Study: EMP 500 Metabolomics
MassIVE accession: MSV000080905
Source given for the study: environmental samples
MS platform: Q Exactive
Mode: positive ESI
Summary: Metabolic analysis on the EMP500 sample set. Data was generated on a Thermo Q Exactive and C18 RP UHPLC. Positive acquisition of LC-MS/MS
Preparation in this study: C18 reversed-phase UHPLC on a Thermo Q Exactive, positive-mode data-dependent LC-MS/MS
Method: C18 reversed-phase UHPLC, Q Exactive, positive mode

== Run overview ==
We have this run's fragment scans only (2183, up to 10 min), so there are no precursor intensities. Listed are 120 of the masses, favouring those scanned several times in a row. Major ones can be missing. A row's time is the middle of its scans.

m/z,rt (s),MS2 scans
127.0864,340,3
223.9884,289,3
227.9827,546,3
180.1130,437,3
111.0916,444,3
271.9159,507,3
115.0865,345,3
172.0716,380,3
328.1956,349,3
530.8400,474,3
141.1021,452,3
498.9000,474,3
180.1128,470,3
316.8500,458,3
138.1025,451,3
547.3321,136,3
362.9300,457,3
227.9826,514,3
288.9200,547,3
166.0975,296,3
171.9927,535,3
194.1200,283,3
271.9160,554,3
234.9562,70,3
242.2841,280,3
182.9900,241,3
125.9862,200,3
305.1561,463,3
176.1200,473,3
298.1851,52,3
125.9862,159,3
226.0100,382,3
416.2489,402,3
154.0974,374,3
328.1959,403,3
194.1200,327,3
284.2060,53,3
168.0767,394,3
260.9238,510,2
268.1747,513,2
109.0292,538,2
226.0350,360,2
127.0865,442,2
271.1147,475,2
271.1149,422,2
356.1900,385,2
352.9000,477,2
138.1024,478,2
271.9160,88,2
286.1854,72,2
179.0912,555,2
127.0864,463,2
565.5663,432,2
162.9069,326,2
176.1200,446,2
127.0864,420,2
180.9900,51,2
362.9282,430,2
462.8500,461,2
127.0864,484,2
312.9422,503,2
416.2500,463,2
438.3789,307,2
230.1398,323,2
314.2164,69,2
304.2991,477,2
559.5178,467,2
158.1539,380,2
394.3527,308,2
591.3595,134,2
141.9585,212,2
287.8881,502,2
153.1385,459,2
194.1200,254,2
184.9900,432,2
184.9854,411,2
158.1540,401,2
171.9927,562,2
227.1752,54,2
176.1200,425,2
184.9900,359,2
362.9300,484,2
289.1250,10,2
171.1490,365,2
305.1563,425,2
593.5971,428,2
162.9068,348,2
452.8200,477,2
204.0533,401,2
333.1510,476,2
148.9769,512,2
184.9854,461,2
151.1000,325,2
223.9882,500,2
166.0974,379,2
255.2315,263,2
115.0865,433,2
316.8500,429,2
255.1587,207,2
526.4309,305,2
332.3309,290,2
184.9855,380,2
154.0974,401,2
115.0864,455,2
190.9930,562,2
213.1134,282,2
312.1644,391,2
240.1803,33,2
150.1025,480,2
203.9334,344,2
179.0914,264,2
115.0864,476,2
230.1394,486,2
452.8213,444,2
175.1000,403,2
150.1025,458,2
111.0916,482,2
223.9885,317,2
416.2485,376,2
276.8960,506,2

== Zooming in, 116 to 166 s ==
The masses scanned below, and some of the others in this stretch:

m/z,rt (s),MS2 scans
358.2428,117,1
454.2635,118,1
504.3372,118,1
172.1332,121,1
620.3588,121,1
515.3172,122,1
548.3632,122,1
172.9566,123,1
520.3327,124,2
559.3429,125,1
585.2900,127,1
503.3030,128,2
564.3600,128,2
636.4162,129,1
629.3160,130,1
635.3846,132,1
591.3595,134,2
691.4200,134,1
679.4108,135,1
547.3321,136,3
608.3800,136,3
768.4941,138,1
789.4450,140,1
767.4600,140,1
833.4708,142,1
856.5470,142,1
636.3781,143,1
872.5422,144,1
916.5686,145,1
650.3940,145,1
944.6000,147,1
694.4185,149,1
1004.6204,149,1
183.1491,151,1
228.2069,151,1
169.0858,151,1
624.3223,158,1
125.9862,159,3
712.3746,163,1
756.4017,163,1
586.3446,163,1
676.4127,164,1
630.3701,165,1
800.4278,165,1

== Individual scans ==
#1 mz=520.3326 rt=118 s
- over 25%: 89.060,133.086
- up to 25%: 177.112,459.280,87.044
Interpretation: Putatively undecaethylene glycol (C22H46O12, [M+NH4]+): OCCOCCOCCOCCOCCOCCOCCOCCOCCOCCOCCO.
Peaks: 87.044 C4H7O2+; 89.060 C4H9O2+ (*CCOCCO); 177.112 C8H17O4+ (*CCOCCOCCOCCO)

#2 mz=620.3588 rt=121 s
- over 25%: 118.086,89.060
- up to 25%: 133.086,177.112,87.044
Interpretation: Low-mass fragments fit 118.086 C5H12NO2+, 89.060 C4H9O2+. Formula: undetermined. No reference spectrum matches.

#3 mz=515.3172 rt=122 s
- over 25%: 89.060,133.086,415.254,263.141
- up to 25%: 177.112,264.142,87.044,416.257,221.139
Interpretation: Ion formula probably C22H47N2O11+. Another ion of the same compound would help confirm this.
Peaks: 87.044 C4H7O2+; 89.060 C4H9O2+; 177.112 C8H17O4+; 221.139 C10H21O5+; 263.141 C19H19O+; 415.254 C18H39O10+

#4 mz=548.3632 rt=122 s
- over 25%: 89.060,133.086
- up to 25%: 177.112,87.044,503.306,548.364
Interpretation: Ion C24H54NO12+, likely [M+NH4]+ of C24H50O12; structure open. Class: Organooxygen compounds.
Peaks: 87.044 C4H7O2+; 89.060 C4H9O2+; 177.112 C8H17O4+; 503.306 C22H47O12+; 548.364 C24H54NO12+ precursor
Ranked candidates for C24H50O12 [M+NH4]+: CCOCCOCCOCCOCCOCCOCCOCCOCCOCCOCCOCCO (in silico): 0.13; something else: 0.87

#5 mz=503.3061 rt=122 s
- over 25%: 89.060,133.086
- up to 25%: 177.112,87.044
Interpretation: C22H46O12, seen as [M+H]+. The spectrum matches undecaethylene glycol, C(COCCOCCO)OCCOCCOCCOCCOCCOCCOCCOCCO (MSI level 2).
Peaks: 87.044 C4H7O2+; 89.060 C4H9O2+ (*CCOCCO); 177.112 C8H17O4+ (*CCOCCOCCOCCO)

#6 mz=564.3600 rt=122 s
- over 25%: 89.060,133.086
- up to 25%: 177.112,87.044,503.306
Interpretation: Formula C24H50O13, ion [M+NH4]+. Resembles dodecaethylene glycol (O(CCOCCOCCOCCO)CCOCCOCCOCCOCCOCCOCCOCCO) but not peak for peak; possibly an isomer.
Peaks: 87.044 C4H7O2+; 89.060 C4H9O2+; 177.112 C8H17O4+; 503.306 C22H47O12+

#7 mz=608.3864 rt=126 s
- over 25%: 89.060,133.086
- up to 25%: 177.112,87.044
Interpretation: Tentative: HO-PEG13-OH (C26H54O14, [M+NH4]+), OCCOCCOCCOCCOCCOCCOCCOCCOCCOCCOCCOCCOCCO, or a close isomer.
Peaks: 87.044 C4H7O2+; 89.060 C4H9O2+; 177.112 C8H17O4+

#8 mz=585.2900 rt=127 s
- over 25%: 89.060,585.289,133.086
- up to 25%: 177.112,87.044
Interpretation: Ion formula probably C24H50KO13+.
Peaks: 87.044 C4H7O2+; 89.060 C4H9O2+; 177.112 C8H17O4+; 585.289 C24H50KO13+ precursor
Ranked candidates for C24H50O13 [M+K]+: dodecaethylene glycol, OCCOCCOCCOCCOCCOCCOCCOCCOCCOCCOCCOCCO: 0.24; something else: 0.76

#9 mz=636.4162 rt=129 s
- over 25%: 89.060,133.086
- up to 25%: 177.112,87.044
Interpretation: Ion C28H62NO14+, likely [M+NH4]+ of C28H58O14; structure open. Class: Organooxygen compounds.
Peaks: 87.044 C4H7O2+; 89.060 C4H9O2+; 177.112 C8H17O4+
Ranked candidates for C28H58O14 [M+NH4]+: CCOCCOCCOCCOCCOCCOCCOCCOCCOCCOCCOCCOCCOCCO: 0.19; OCCOCCOCCOCCOCCOCCOCCCCOCCOCCOCCOCCOCCOCCO (in silico): 0.13; something else: 0.68

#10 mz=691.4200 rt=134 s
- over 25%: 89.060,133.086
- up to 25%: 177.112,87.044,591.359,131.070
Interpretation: Low-mass fragments fit 89.060 C4H9O2+, 87.044 C4H7O2+. Formula: undetermined. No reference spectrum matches.

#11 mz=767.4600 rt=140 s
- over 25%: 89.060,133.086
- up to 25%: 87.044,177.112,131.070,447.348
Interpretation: [M+H]+ of C34H70O18, probably HO-PEG17-OH, OCCOCCOCCOCCOCCOCCOCCOCCOCCOCCOCCOCCOCCOCCOCCOCCOCCO. Class: Organooxygen compounds.
Peaks: 87.044 C4H7O2+; 89.060 C4H9O2+ (*CCOCCO); 131.070 C6H11O3+; 177.112 C8H17O4+ (*CCOCCOCCOCCO)
Ranked candidates for C34H70O18 [M+H]+: HO-PEG17-OH, OCCOCCOCCOCCOCCOCCOCCOCCOCCOCCOCCOCCOCCOCCOCCOCCOCCO: 0.80; something else: 0.20

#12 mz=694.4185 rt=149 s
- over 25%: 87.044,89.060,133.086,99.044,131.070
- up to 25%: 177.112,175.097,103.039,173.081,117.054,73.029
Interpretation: Ion C30H64NO16+, likely [M+NH4]+ of C30H60O16; structure open.
Peaks: 73.029 C3H5O2+; 87.044 C4H7O2+; 89.060 C4H9O2+; 99.044 C5H7O2+; 103.039 C4H7O3+; 117.054 C5H9O3+; 131.070 C6H11O3+; 173.081 C8H13O4+; 175.097 C8H15O4+; 177.112 C8H17O4+
Ranked candidates for C30H60O16 [M+NH4]+: CC(=O)OCCOCCOCCOCCOCCOCCOCCOCCOCCOCCOCCOCCOCCOCCO (in silico): 0.18; something else: 0.82

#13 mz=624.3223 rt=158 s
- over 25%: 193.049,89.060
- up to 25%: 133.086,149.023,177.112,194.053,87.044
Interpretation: [M+NH4]+ of C28H46O14; a weak lead is O=C(OCCOCCOCCOCCOCCO)c1ccc(C(=O)OCCOCCOCCOCCOCCO)cc1 or something close to it. Class: Benzene and substituted derivatives.
Peaks: 87.044 C4H7O2+; 89.060 C4H9O2+; 149.023 C8H5O3+; 177.112 C8H17O4+; 193.049 C10H9O4+
Ranked candidates for C28H46O14 [M+NH4]+: O=C(OCCOCCOCCOCCOCCO)c1ccc(C(=O)OCCOCCOCCOCCOCCO)cc1: 0.33; O=C(OCCOCCOCCOCCOCCO)c1ccccc1C(=O)OCCOCCOCCOCCOCCO (in silico): 0.04; something else: 0.63

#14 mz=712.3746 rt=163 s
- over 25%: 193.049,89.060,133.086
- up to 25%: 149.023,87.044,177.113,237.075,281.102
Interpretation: Low-mass fragments fit 89.060 C4H9O2+, 87.044 C4H7O2+. Formula: undetermined. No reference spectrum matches.

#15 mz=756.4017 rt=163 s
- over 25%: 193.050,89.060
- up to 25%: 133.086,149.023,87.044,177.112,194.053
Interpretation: Ion formula probably C34H62NO17+.
Peaks: 87.044 C4H7O2+; 89.060 C4H9O2+; 149.023 C8H5O3+; 177.112 C8H17O4+; 193.050 C10H9O4+

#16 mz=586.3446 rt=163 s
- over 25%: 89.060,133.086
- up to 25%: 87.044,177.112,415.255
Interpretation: Ion C26H52NO13+, likely [M+NH4]+ of C26H48O13; structure open.
Peaks: 87.044 C4H7O2+; 89.060 C4H9O2+; 177.112 C8H17O4+; 415.255 C18H39O10+

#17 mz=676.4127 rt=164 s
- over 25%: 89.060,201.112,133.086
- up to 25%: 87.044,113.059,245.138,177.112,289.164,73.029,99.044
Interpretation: Ion C30H62NO15+, likely [M+NH4]+ of C30H58O15; structure open.
Peaks: 73.029 C3H5O2+; 87.044 C4H7O2+; 89.060 C4H9O2+; 99.044 C5H7O2+; 113.059 C6H9O2+; 177.112 C8H17O4+; 201.112 C10H17O4+; 245.138 C12H21O5+; 289.164 C14H25O6+
Ranked candidates for C30H58O15 [M+NH4]+: O=C(O)CCCCCCC(=O)OCCOCCOCCOCCOCCOCCOCCOCCOCCOCCOCCO (in silico): 0.07; O=C(CCCCCCC(=O)OCCOCCOCCOCCOCCOCCO)OCCOCCOCCOCCOCCO (in silico): 0.04; something else: 0.89

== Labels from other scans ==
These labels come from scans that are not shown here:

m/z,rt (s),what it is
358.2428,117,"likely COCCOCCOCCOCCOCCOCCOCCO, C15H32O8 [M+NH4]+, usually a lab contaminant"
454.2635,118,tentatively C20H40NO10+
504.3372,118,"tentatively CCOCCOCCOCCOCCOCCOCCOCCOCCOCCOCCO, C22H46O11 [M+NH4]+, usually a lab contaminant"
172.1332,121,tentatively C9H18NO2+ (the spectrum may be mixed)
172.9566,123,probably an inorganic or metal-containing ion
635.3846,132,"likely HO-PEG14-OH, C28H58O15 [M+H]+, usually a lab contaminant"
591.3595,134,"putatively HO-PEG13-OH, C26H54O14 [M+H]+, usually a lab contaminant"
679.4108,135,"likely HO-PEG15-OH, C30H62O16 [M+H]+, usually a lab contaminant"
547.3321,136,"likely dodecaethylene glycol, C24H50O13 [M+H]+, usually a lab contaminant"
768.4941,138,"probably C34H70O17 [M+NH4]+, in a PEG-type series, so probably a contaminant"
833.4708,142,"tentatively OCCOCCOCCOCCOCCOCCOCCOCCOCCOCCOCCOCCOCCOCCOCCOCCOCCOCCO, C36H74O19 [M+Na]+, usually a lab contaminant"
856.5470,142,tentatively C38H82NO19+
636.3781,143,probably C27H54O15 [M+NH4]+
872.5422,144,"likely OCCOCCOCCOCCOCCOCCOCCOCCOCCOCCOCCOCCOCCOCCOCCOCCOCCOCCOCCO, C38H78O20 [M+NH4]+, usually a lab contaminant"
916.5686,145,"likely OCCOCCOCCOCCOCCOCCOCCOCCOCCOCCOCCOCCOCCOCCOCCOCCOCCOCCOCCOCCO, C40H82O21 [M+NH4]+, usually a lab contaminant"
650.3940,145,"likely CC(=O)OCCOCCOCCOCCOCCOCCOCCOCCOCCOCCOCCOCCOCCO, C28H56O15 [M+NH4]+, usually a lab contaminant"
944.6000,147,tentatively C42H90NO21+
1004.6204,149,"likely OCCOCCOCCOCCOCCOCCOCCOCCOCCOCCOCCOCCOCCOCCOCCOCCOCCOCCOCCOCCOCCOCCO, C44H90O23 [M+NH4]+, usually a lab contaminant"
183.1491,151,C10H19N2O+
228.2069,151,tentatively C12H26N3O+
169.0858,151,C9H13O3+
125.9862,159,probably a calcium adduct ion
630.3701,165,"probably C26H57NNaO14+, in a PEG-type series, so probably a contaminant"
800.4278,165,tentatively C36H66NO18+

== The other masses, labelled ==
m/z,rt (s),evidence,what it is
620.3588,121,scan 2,unknown
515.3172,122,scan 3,tentatively C22H47N2O11+
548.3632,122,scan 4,"probably C24H50O12 [M+NH4]+, in a PEG-type series, so probably a contaminant"
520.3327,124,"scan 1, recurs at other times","putatively undecaethylene glycol, C22H46O12 [M+NH4]+, usually a lab contaminant (perhaps background, or a peak's tail)"
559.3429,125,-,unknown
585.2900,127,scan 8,tentatively C24H50KO13+
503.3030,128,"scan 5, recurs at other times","putatively undecaethylene glycol, C22H46O12 [M+H]+, usually a lab contaminant (perhaps background, or a peak's tail)"
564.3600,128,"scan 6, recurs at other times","tentatively dodecaethylene glycol or an isomer, C24H50O13 [M+NH4]+, usually a lab contaminant (perhaps background, or a peak's tail)"
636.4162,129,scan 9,"probably C28H58O14 [M+NH4]+, in a PEG-type series, so probably a contaminant"
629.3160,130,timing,"probably [M+K]+ of the molecule that gives 591.3595 (putatively HO-PEG13-OH), usually a lab contaminant"
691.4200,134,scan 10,unknown
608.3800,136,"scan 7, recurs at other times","tentatively HO-PEG13-OH or an isomer, C26H54O14 [M+NH4]+, usually a lab contaminant (perhaps background, or a peak's tail)"
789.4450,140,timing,"probably [M+Na]+ of the molecule that gives 767.4600 (likely HO-PEG17-OH), usually a lab contaminant"
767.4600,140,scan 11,"likely HO-PEG17-OH, C34H70O18 [M+H]+, usually a lab contaminant"
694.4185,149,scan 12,probably C30H60O16 [M+NH4]+
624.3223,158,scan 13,"tentatively O=C(OCCOCCOCCOCCOCCO)c1ccc(C(=O)OCCOCCOCCOCCOCCO)cc1 or an isomer, C28H46O14 [M+NH4]+, usually a lab contaminant"
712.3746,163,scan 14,unknown
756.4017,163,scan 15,tentatively C34H62NO17+
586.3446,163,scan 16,"probably C26H48O13 [M+NH4]+, in a PEG-type series, so probably a contaminant"
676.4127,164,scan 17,probably C30H58O15 [M+NH4]+

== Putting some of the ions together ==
- At 134 s, 2 masses probably come from one molecule, putatively HO-PEG13-OH (C26H54O14), usually a lab contaminant: 591.3595 [M+H]+ and 629.3160 [M+K]+.
- At 140 s, 2 masses probably come from one molecule, likely HO-PEG17-OH (C34H70O18), usually a lab contaminant: 767.4600 [M+H]+ and 789.4450 [M+Na]+.